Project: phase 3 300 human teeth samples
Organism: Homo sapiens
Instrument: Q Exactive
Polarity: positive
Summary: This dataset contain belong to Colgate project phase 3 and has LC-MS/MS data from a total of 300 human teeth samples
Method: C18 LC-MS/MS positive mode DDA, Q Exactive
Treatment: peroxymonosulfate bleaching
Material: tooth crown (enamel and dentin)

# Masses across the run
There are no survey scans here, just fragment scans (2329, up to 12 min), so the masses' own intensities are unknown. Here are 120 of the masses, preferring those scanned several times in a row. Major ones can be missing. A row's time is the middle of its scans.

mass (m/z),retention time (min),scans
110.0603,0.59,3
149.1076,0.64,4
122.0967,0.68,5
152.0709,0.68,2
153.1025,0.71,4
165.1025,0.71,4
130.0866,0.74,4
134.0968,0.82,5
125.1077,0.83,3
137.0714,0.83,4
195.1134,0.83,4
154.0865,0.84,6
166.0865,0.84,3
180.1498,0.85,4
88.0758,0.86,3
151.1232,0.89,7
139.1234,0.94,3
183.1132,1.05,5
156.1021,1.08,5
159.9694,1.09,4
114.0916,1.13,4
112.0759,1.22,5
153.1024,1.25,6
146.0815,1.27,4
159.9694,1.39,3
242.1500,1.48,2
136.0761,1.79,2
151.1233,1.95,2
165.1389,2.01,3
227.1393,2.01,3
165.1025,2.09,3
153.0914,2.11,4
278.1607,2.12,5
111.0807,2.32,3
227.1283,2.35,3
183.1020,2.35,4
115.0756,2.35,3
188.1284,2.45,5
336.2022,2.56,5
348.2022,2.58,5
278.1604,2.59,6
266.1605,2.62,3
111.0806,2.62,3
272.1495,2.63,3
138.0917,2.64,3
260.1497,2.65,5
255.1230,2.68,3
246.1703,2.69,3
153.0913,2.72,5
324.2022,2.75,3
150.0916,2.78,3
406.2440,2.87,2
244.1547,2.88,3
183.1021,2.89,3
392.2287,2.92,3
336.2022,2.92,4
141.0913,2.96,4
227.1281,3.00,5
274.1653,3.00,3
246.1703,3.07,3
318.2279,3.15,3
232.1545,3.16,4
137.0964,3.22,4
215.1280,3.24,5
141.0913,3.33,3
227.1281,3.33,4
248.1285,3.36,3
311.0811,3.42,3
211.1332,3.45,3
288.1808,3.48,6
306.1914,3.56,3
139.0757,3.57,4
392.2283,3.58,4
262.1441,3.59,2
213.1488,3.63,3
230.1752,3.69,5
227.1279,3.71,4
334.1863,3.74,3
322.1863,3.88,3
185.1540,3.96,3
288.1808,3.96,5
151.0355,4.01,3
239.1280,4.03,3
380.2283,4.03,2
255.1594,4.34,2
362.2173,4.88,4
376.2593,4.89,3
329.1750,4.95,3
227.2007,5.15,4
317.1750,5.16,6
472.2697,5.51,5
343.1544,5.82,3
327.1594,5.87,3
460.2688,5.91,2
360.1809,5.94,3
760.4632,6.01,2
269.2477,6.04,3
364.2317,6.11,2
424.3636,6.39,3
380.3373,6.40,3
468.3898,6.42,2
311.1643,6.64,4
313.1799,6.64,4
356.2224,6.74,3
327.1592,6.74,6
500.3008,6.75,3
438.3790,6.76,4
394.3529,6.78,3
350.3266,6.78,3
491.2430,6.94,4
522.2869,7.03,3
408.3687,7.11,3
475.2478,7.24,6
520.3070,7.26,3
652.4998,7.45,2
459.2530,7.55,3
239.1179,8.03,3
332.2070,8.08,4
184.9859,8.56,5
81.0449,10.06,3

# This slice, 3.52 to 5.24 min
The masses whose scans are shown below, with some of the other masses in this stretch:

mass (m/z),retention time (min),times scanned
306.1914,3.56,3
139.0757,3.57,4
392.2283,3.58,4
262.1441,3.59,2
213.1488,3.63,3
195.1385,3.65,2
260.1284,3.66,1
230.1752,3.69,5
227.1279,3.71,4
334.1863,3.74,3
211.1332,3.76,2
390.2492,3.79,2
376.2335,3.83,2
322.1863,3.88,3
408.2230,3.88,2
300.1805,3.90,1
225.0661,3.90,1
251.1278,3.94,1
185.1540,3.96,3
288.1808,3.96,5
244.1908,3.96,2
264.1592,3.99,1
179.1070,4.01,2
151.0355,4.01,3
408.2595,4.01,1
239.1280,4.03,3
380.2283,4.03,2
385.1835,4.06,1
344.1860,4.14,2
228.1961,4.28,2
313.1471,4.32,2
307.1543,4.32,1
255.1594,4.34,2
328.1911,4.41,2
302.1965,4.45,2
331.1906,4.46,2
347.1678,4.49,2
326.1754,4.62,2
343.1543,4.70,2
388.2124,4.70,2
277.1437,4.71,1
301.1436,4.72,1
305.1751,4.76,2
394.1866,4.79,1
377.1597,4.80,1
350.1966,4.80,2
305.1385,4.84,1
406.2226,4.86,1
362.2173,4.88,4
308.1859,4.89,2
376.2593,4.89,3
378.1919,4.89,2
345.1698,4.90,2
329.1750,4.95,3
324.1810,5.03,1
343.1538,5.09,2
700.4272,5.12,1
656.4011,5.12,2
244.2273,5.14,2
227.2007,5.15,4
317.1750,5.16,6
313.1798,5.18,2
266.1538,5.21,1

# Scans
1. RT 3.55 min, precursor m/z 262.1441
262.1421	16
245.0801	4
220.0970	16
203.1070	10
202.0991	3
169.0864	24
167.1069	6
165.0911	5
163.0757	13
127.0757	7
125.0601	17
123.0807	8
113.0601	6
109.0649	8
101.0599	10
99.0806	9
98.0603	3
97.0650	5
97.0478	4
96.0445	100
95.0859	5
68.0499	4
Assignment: The ion is C15H20NO3+.
Annotated peaks:
68.0499 = C4H6N+
95.0859 = C7H11+
96.0445 = C5H6NO+
97.0650 = C6H9O+
99.0806 = C6H11O+
101.0599 = C5H9O2+
109.0649 = C7H9O+
113.0601 = C6H9O2+
125.0601 = C7H9O2+
127.0757 = C7H11O2+
163.0757 = C10H11O2+
165.0911 = C10H13O2+
167.1069 = C10H15O2+
169.0864 = C9H13O3+
203.1070 = C13H15O2+
220.0970 = C12H14NO3+
262.1421 = C15H20NO3+ (precursor)

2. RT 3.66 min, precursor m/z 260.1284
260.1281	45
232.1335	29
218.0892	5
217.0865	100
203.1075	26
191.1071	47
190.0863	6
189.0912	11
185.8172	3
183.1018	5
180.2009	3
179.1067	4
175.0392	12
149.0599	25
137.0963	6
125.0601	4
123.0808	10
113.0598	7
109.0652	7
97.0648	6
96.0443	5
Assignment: The ion is C15H18NO3+.
Annotated peaks:
96.0443 = C5H6NO+
97.0648 = C6H9O+
109.0652 = C7H9O+
113.0598 = C6H9O2+
137.0963 = C9H13O+
149.0599 = C9H9O2+
175.0392 = C10H7O3+
179.1067 = C11H15O2+
183.1018 = C10H15O3+
189.0912 = C12H13O2+
190.0863 = C11H12NO2+
191.1071 = C12H15O2+
203.1075 = C13H15O2+
217.0865 = C13H13O3+
232.1335 = C14H18NO2+
260.1281 = C15H18NO3+ (precursor)

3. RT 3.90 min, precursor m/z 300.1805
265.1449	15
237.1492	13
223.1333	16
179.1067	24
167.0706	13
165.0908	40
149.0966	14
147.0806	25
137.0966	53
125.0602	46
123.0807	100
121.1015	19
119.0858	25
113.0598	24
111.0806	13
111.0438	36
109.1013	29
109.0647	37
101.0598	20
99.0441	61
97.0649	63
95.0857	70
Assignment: The ion is C15H26NO5+.
Annotated peaks:
95.0857 = C7H11+
97.0649 = C6H9O+
99.0441 = C5H7O2+
101.0598 = C5H9O2+
109.0647 = C7H9O+
109.1013 = C8H13+
111.0438 = C6H7O2+
111.0806 = C7H11O+
113.0598 = C6H9O2+
119.0858 = C9H11+
121.1015 = C9H13+
125.0602 = C7H9O2+
137.0966 = C9H13O+
147.0806 = C10H11O+
149.0966 = C10H13O+
165.0908 = C10H13O2+
167.0706 = C9H11O3+
179.1067 = C11H15O2+
223.1333 = C13H19O3+
237.1492 = C14H21O3+
265.1449 = C15H21O4+

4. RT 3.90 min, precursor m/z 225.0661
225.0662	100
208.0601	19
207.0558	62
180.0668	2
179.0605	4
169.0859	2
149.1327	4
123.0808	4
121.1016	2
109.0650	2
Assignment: Best structure, with high confidence: phenazine-1-carboxylic acid, O=C(O)c1cccc2nc3ccccc3nc12 (C13H8N2O2, [M+H]+). Class: Diazanaphthalenes.
Possible structures for C13H8N2O2 [M+H]+ (probability):
phenazine-1-carboxylic acid, O=C(O)c1cccc2nc3ccccc3nc12: 0.92
not listed: 0.08
Annotated peaks:
179.0605 = C12H7N2+
207.0558 = C13H7N2O+
225.0662 = C13H9N2O2+ (precursor)

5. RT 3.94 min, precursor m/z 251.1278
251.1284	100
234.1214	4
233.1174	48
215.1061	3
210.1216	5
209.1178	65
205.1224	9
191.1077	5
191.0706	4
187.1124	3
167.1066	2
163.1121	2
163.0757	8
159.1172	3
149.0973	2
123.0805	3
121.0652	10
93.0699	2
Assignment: C14H19O4+; most likely C14H18O4 as [M+H]+. No structure assigned.
Annotated peaks:
121.0652 = C8H9O+
159.1172 = C12H15+
163.0757 = C10H11O2+
187.1124 = C13H15O+
191.0706 = C11H11O3+
191.1077 = C12H15O2+
205.1224 = C13H17O2+
209.1178 = C12H17O3+
233.1174 = C14H17O3+
251.1284 = C14H19O4+ (precursor)

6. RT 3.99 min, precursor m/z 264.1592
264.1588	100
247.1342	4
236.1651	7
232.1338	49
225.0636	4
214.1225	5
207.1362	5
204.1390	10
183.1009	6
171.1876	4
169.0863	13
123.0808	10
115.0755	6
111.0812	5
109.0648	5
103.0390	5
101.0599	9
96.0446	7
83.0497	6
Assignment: The ion is C15H22NO3+.
Annotated peaks:
83.0497 = C5H7O+
96.0446 = C5H6NO+
101.0599 = C5H9O2+
103.0390 = C4H7O3+
109.0648 = C7H9O+
111.0812 = C7H11O+
115.0755 = C6H11O2+
169.0863 = C9H13O3+
204.1390 = C13H18NO+
214.1225 = C14H16NO+
232.1338 = C14H18NO2+
236.1651 = C14H22NO2+
247.1342 = C15H19O3+
264.1588 = C15H22NO3+ (precursor)

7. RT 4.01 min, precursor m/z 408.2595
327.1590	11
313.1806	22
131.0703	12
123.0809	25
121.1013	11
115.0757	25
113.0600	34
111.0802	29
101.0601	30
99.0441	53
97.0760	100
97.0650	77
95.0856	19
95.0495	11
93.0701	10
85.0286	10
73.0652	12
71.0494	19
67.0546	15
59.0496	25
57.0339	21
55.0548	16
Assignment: C19H38NO8+; most likely C19H34O8 as [M+NH4]+. No structure assigned.
Annotated peaks:
55.0548 = C4H7+
57.0339 = C3H5O+
59.0496 = C3H7O+
67.0546 = C5H7+
71.0494 = C4H7O+
73.0652 = C4H9O+
85.0286 = C4H5O2+
93.0701 = C7H9+
95.0495 = C6H7O+
95.0856 = C7H11+
97.0650 = C6H9O+
99.0441 = C5H7O2+
101.0601 = C5H9O2+
111.0802 = C7H11O+
113.0600 = C6H9O2+
115.0757 = C6H11O2+
121.1013 = C9H13+
131.0703 = C6H11O3+

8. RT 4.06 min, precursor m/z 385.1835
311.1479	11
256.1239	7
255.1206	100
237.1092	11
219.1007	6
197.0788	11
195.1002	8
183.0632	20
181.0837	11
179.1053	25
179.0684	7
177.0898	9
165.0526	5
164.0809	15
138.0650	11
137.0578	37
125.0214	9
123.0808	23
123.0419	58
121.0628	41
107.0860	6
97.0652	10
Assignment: C17H30NaO8+; most likely C17H30O8 as [M+Na]+. No structure assigned. This ion alone may not settle the call.
Annotated peaks:
97.0652 = C6H9O+
107.0860 = C8H11+
121.0628 = C6H10NaO+
123.0419 = C5H8NaO2+
125.0214 = C4H6NaO3+
137.0578 = C6H10NaO2+
165.0526 = C7H10NaO3+
177.0898 = C9H14NaO2+
179.0684 = C8H12NaO3+
179.1053 = C9H16NaO2+
181.0837 = C8H14NaO3+
183.0632 = C7H12NaO4+
195.1002 = C9H16NaO3+
197.0788 = C8H14NaO4+
237.1092 = C11H18NaO4+
255.1206 = C11H20NaO5+
311.1479 = C14H24NaO6+

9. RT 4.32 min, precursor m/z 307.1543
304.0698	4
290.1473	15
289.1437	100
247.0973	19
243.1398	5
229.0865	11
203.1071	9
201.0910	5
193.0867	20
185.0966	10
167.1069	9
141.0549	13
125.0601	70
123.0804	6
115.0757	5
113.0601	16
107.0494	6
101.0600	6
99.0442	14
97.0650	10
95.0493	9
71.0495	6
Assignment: C17H23O5+; most likely C17H22O5 as [M+H]+. No structure assigned.
Annotated peaks:
71.0495 = C4H7O+
95.0493 = C6H7O+
97.0650 = C6H9O+
99.0442 = C5H7O2+
101.0600 = C5H9O2+
107.0494 = C7H7O+
113.0601 = C6H9O2+
115.0757 = C6H11O2+
125.0601 = C7H9O2+
141.0549 = C7H9O3+
167.1069 = C10H15O2+
185.0966 = C13H13O+
193.0867 = C11H13O3+
201.0910 = C13H13O2+
203.1071 = C13H15O2+
229.0865 = C14H13O3+
247.0973 = C14H15O4+
289.1437 = C17H21O4+

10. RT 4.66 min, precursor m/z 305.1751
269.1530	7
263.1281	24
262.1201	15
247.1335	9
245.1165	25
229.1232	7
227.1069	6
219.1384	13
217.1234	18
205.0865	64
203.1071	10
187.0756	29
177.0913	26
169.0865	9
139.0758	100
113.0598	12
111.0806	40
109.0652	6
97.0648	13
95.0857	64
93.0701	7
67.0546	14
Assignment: The ion is C18H25O4+.
Annotated peaks:
67.0546 = C5H7+
93.0701 = C7H9+
95.0857 = C7H11+
97.0648 = C6H9O+
109.0652 = C7H9O+
111.0806 = C7H11O+
113.0598 = C6H9O2+
139.0758 = C8H11O2+
169.0865 = C9H13O3+
177.0913 = C11H13O2+
187.0756 = C12H11O2+
203.1071 = C13H15O2+
205.0865 = C12H13O3+
217.1234 = C14H17O2+
219.1384 = C14H19O2+
227.1069 = C15H15O2+
229.1232 = C15H17O2+
247.1335 = C15H19O3+
262.1201 = C15H18O4+•
263.1281 = C15H19O4+
269.1530 = C18H21O2+

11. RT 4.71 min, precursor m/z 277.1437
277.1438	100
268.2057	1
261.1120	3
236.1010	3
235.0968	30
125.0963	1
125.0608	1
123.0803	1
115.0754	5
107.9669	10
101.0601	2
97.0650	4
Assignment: The ion is C16H21O4+.
Annotated peaks:
97.0650 = C6H9O+
101.0601 = C5H9O2+
115.0754 = C6H11O2+
235.0968 = C13H15O4+
261.1120 = C15H17O4+
277.1438 = C16H21O4+ (precursor)

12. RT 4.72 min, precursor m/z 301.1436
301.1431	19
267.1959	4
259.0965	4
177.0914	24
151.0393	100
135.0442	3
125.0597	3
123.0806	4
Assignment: C18H21O4+; most likely C18H20O4 as [M+H]+. No structure assigned. Class: Benzene and substituted derivatives.
Annotated peaks:
151.0393 = C8H7O3+
177.0914 = C11H13O2+
259.0965 = C15H15O4+
301.1431 = C18H21O4+ (precursor)

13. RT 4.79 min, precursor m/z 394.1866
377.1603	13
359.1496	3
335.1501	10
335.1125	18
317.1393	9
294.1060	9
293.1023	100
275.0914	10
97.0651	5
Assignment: C20H28NO7+; most likely C20H24O7 as [M+NH4]+. No structure assigned.
Annotated peaks:
97.0651 = C6H9O+
275.0914 = C15H15O5+
293.1023 = C15H17O6+
317.1393 = C18H21O5+
335.1125 = C17H19O7+
335.1501 = C18H23O6+
377.1603 = C20H25O7+

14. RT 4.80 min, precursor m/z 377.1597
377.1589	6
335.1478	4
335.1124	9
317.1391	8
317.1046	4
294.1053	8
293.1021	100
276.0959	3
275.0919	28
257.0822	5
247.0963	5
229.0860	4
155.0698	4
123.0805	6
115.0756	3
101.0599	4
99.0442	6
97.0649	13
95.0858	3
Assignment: Elutes with scan 13, and together they fit one molecule, C20H24O7, as [M+NH4]+ there and [M+H]+ here. [M+H]+ of C20H24O7; a weak lead is Budlein A isolvalerate, C=C1C(=O)OC2C=C(CO)C3=CC(=O)C(C)(CC(OC(=O)CC(C)C)C12)O3 or something close to it.
Possible structures for C20H24O7 [M+H]+ (probability):
Budlein A isolvalerate, C=C1C(=O)OC2C=C(CO)C3=CC(=O)C(C)(CC(OC(=O)CC(C)C)C12)O3: 0.17
not listed: 0.83
Annotated peaks:
97.0649 = C6H9O+
99.0442 = C5H7O2+
101.0599 = C5H9O2+
155.0698 = C8H11O3+
247.0963 = C14H15O4+
257.0822 = C15H13O4+
275.0919 = C15H15O5+
293.1021 = C15H17O6+
317.1391 = C18H21O5+
335.1124 = C17H19O7+
377.1589 = C20H25O7+ (precursor)

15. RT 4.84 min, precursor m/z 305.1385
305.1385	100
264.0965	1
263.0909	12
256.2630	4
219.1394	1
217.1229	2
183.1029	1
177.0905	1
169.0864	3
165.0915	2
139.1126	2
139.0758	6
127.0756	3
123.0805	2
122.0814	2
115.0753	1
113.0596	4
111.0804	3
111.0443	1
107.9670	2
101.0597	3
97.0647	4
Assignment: Ion formula probably C17H21O5+.
Annotated peaks:
97.0647 = C6H9O+
101.0597 = C5H9O2+
111.0443 = C6H7O2+
111.0804 = C7H11O+
113.0596 = C6H9O2+
115.0753 = C6H11O2+
127.0756 = C7H11O2+
139.0758 = C8H11O2+
139.1126 = C9H15O+
165.0915 = C10H13O2+
169.0864 = C9H13O3+
177.0905 = C11H13O2+
183.1029 = C10H15O3+
217.1229 = C14H17O2+
219.1394 = C14H19O2+
263.0909 = C14H15O5+
305.1385 = C17H21O5+ (precursor)

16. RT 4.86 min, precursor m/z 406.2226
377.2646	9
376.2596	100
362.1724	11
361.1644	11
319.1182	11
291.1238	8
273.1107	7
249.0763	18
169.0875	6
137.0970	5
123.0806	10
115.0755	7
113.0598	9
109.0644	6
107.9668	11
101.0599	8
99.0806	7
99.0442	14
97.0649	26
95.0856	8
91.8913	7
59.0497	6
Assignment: Precursor loses C2H7N to 361.1644. Low-mass fragments fit 137.0970 C9H13O+, 115.0755 C6H11O2+, 113.0598 C6H9O2+, 101.0599 C5H9O2+, 99.0806 C6H11O+, 99.0442 C5H7O2+, 97.0649 C6H9O+, 95.0856 C7H11+, 59.0497 C3H7O+.

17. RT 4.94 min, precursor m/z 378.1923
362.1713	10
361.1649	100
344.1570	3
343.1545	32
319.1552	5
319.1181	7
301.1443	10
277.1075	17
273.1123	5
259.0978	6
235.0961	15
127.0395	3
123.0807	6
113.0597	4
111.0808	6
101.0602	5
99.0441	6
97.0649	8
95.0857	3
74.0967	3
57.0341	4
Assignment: C20H28NO6+; most likely C20H24O6 as [M+NH4]+. No structure assigned.
Annotated peaks:
97.0649 = C6H9O+
99.0441 = C5H7O2+
101.0602 = C5H9O2+
111.0808 = C7H11O+
113.0597 = C6H9O2+
235.0961 = C13H15O4+
259.0978 = C15H15O4+
273.1123 = C16H17O4+
277.1075 = C15H17O5+
301.1443 = C18H21O4+
319.1181 = C17H19O6+
319.1552 = C18H23O5+
343.1545 = C20H23O5+
361.1649 = C20H25O6+

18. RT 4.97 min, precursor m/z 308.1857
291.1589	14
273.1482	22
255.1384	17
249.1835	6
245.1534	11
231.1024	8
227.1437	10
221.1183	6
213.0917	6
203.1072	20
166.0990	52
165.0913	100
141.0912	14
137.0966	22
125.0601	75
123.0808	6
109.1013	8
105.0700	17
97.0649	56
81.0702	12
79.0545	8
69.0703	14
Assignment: The ion is C17H26NO4+.
Annotated peaks:
69.0703 = C5H9+
79.0545 = C6H7+
81.0702 = C6H9+
97.0649 = C6H9O+
105.0700 = C8H9+
109.1013 = C8H13+
125.0601 = C7H9O2+
137.0966 = C9H13O+
141.0912 = C8H13O2+
165.0913 = C10H13O2+
166.0990 = C10H14O2+•
203.1072 = C13H15O2+
213.0917 = C14H13O2+
221.1183 = C13H17O3+
227.1437 = C16H19O+
231.1024 = C14H15O3+
245.1534 = C16H21O2+
255.1384 = C17H19O2+
273.1482 = C17H21O3+
291.1589 = C17H23O4+

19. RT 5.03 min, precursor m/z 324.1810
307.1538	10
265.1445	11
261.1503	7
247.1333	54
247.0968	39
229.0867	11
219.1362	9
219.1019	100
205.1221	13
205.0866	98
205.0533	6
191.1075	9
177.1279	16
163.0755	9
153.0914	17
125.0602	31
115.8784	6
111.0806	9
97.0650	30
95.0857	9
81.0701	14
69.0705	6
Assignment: The ion is C17H26NO5+.
Annotated peaks:
69.0705 = C5H9+
81.0701 = C6H9+
95.0857 = C7H11+
97.0650 = C6H9O+
111.0806 = C7H11O+
125.0602 = C7H9O2+
153.0914 = C9H13O2+
163.0755 = C10H11O2+
177.1279 = C12H17O+
191.1075 = C12H15O2+
205.0866 = C12H13O3+
205.1221 = C13H17O2+
219.1019 = C13H15O3+
229.0867 = C14H13O3+
247.0968 = C14H15O4+
247.1333 = C15H19O3+
265.1445 = C15H21O4+
307.1538 = C17H23O5+

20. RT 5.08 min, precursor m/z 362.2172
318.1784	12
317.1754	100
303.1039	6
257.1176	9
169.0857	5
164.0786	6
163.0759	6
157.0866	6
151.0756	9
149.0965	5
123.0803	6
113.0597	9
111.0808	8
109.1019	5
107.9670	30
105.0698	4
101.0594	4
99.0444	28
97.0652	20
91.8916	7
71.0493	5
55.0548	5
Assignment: The ion is C17H32NO7+. A better scan would help confirm this. Much of the strong signal is not assigned to this ion.

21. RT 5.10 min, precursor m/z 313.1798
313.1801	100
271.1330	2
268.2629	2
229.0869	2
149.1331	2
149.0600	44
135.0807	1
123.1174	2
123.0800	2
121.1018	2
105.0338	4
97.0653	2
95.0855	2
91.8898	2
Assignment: C20H25O3+; most likely C20H24O3 as [M+H]+. No structure assigned.
Annotated peaks:
105.0338 = C7H5O+
149.0600 = C9H9O2+
149.1331 = C11H17+
229.0869 = C14H13O3+
271.1330 = C17H19O3+
313.1801 = C20H25O3+ (precursor)

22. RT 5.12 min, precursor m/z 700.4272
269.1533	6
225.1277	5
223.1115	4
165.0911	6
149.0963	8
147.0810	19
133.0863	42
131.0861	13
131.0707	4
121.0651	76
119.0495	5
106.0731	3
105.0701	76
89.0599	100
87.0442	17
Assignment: C36H62NO12+; most likely C36H58O12 as [M+NH4]+. No structure assigned.
Annotated peaks:
87.0442 = C4H7O2+
89.0599 = C4H9O2+
105.0701 = C8H9+
119.0495 = C8H7O+
121.0651 = C8H9O+
131.0707 = C6H11O3+
131.0861 = C10H11+
133.0863 = C6H13O3+
147.0810 = C10H11O+
149.0963 = C10H13O+
165.0911 = C10H13O2+
223.1115 = C16H15O+
225.1277 = C16H17O+
269.1533 = C18H21O2+

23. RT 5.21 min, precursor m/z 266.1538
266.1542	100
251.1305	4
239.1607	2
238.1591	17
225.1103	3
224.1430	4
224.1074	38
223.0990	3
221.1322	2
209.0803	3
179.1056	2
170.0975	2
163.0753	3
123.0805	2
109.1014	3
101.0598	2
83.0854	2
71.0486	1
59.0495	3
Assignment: Ion formula probably C18H20NO+.
Possible structures for C18H19NO [M+H]+ (probability):
CC1=CC(=O)C(C(C)C)=CC1=NC=Cc1ccccc1 (in silico): 0.08
CC1(C)C=Cc2[nH]c3c(c2C=C1)C=CC(C)(C=O)C=C3: 0.04
not listed: 0.88
Annotated peaks:
59.0495 = C3H7O+
83.0854 = C6H11+
109.1014 = C8H13+
170.0975 = C12H12N+
221.1322 = C17H17+
224.1074 = C15H14NO+
224.1430 = C16H18N+
238.1591 = C17H20N+
251.1305 = C17H17NO+•
266.1542 = C18H20NO+ (precursor)

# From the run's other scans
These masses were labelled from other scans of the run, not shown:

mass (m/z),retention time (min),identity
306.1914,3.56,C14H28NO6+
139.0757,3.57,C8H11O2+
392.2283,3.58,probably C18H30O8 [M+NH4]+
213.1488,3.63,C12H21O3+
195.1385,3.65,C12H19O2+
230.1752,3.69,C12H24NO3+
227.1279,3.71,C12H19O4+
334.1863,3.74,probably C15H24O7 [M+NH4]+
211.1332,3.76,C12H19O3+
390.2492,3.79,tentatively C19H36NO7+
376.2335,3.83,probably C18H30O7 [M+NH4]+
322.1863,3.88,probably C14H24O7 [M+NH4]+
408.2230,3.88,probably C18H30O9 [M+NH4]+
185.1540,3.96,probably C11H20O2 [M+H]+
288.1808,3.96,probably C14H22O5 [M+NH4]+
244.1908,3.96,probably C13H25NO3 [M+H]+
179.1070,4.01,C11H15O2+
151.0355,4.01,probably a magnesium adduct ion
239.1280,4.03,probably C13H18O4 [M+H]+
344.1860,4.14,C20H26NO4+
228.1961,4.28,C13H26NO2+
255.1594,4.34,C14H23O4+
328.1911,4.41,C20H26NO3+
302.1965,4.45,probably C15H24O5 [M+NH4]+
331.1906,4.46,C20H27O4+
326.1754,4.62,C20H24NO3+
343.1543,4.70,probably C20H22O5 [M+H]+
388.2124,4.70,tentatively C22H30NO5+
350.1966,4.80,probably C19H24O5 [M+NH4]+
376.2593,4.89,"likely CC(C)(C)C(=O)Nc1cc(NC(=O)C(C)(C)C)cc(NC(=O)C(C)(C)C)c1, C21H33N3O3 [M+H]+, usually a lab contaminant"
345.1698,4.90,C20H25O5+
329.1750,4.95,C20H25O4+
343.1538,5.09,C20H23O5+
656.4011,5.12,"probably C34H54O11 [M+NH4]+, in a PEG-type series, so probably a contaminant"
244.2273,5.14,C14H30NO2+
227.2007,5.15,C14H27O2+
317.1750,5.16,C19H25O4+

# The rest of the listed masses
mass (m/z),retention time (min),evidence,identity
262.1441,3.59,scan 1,C15H20NO3+
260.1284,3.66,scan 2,C15H18NO3+
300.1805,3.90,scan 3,C15H26NO5+
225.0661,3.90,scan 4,"phenazine-1-carboxylic acid, C13H8N2O2 [M+H]+"
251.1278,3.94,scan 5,probably C14H18O4 [M+H]+
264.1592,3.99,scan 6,C15H22NO3+
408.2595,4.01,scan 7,probably C19H34O8 [M+NH4]+
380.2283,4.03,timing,probably [M+NH4]+ of the molecule that gives 385.1835 (C17H30O8)
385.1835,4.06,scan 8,probably C17H30O8 [M+Na]+
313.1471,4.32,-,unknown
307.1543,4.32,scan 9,probably C17H22O5 [M+H]+
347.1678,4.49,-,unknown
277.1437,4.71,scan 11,C16H21O4+
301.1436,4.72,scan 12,probably C18H20O4 [M+H]+
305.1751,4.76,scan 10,C18H25O4+
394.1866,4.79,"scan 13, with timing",probably [M+NH4]+ of the molecule that gives 377.1597 (tentatively Budlein A isolvalerate or an isomer)
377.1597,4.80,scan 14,"tentatively Budlein A isolvalerate or an isomer, C20H24O7 [M+H]+"
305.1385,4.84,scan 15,tentatively C17H21O5+
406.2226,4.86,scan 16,unknown
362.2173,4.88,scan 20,probably C17H32NO7+ (the spectrum may be mixed)
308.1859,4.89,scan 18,C17H26NO4+
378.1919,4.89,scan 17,probably C20H24O6 [M+NH4]+
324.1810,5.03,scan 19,C17H26NO5+
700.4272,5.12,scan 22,"probably C36H58O12 [M+NH4]+, in a PEG-type series, so probably a contaminant"
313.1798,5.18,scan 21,probably C20H24O3 [M+H]+
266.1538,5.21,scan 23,tentatively C18H20NO+

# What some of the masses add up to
- At 4.06 min, 2 masses probably come from one molecule, C17H30O8: 385.1835 [M+Na]+ and 380.2283 [M+NH4]+.
- At 4.80 min, 2 masses probably come from one molecule, tentatively Budlein A isolvalerate or an isomer (C20H24O7): 377.1597 [M+H]+ and 394.1866 [M+NH4]+.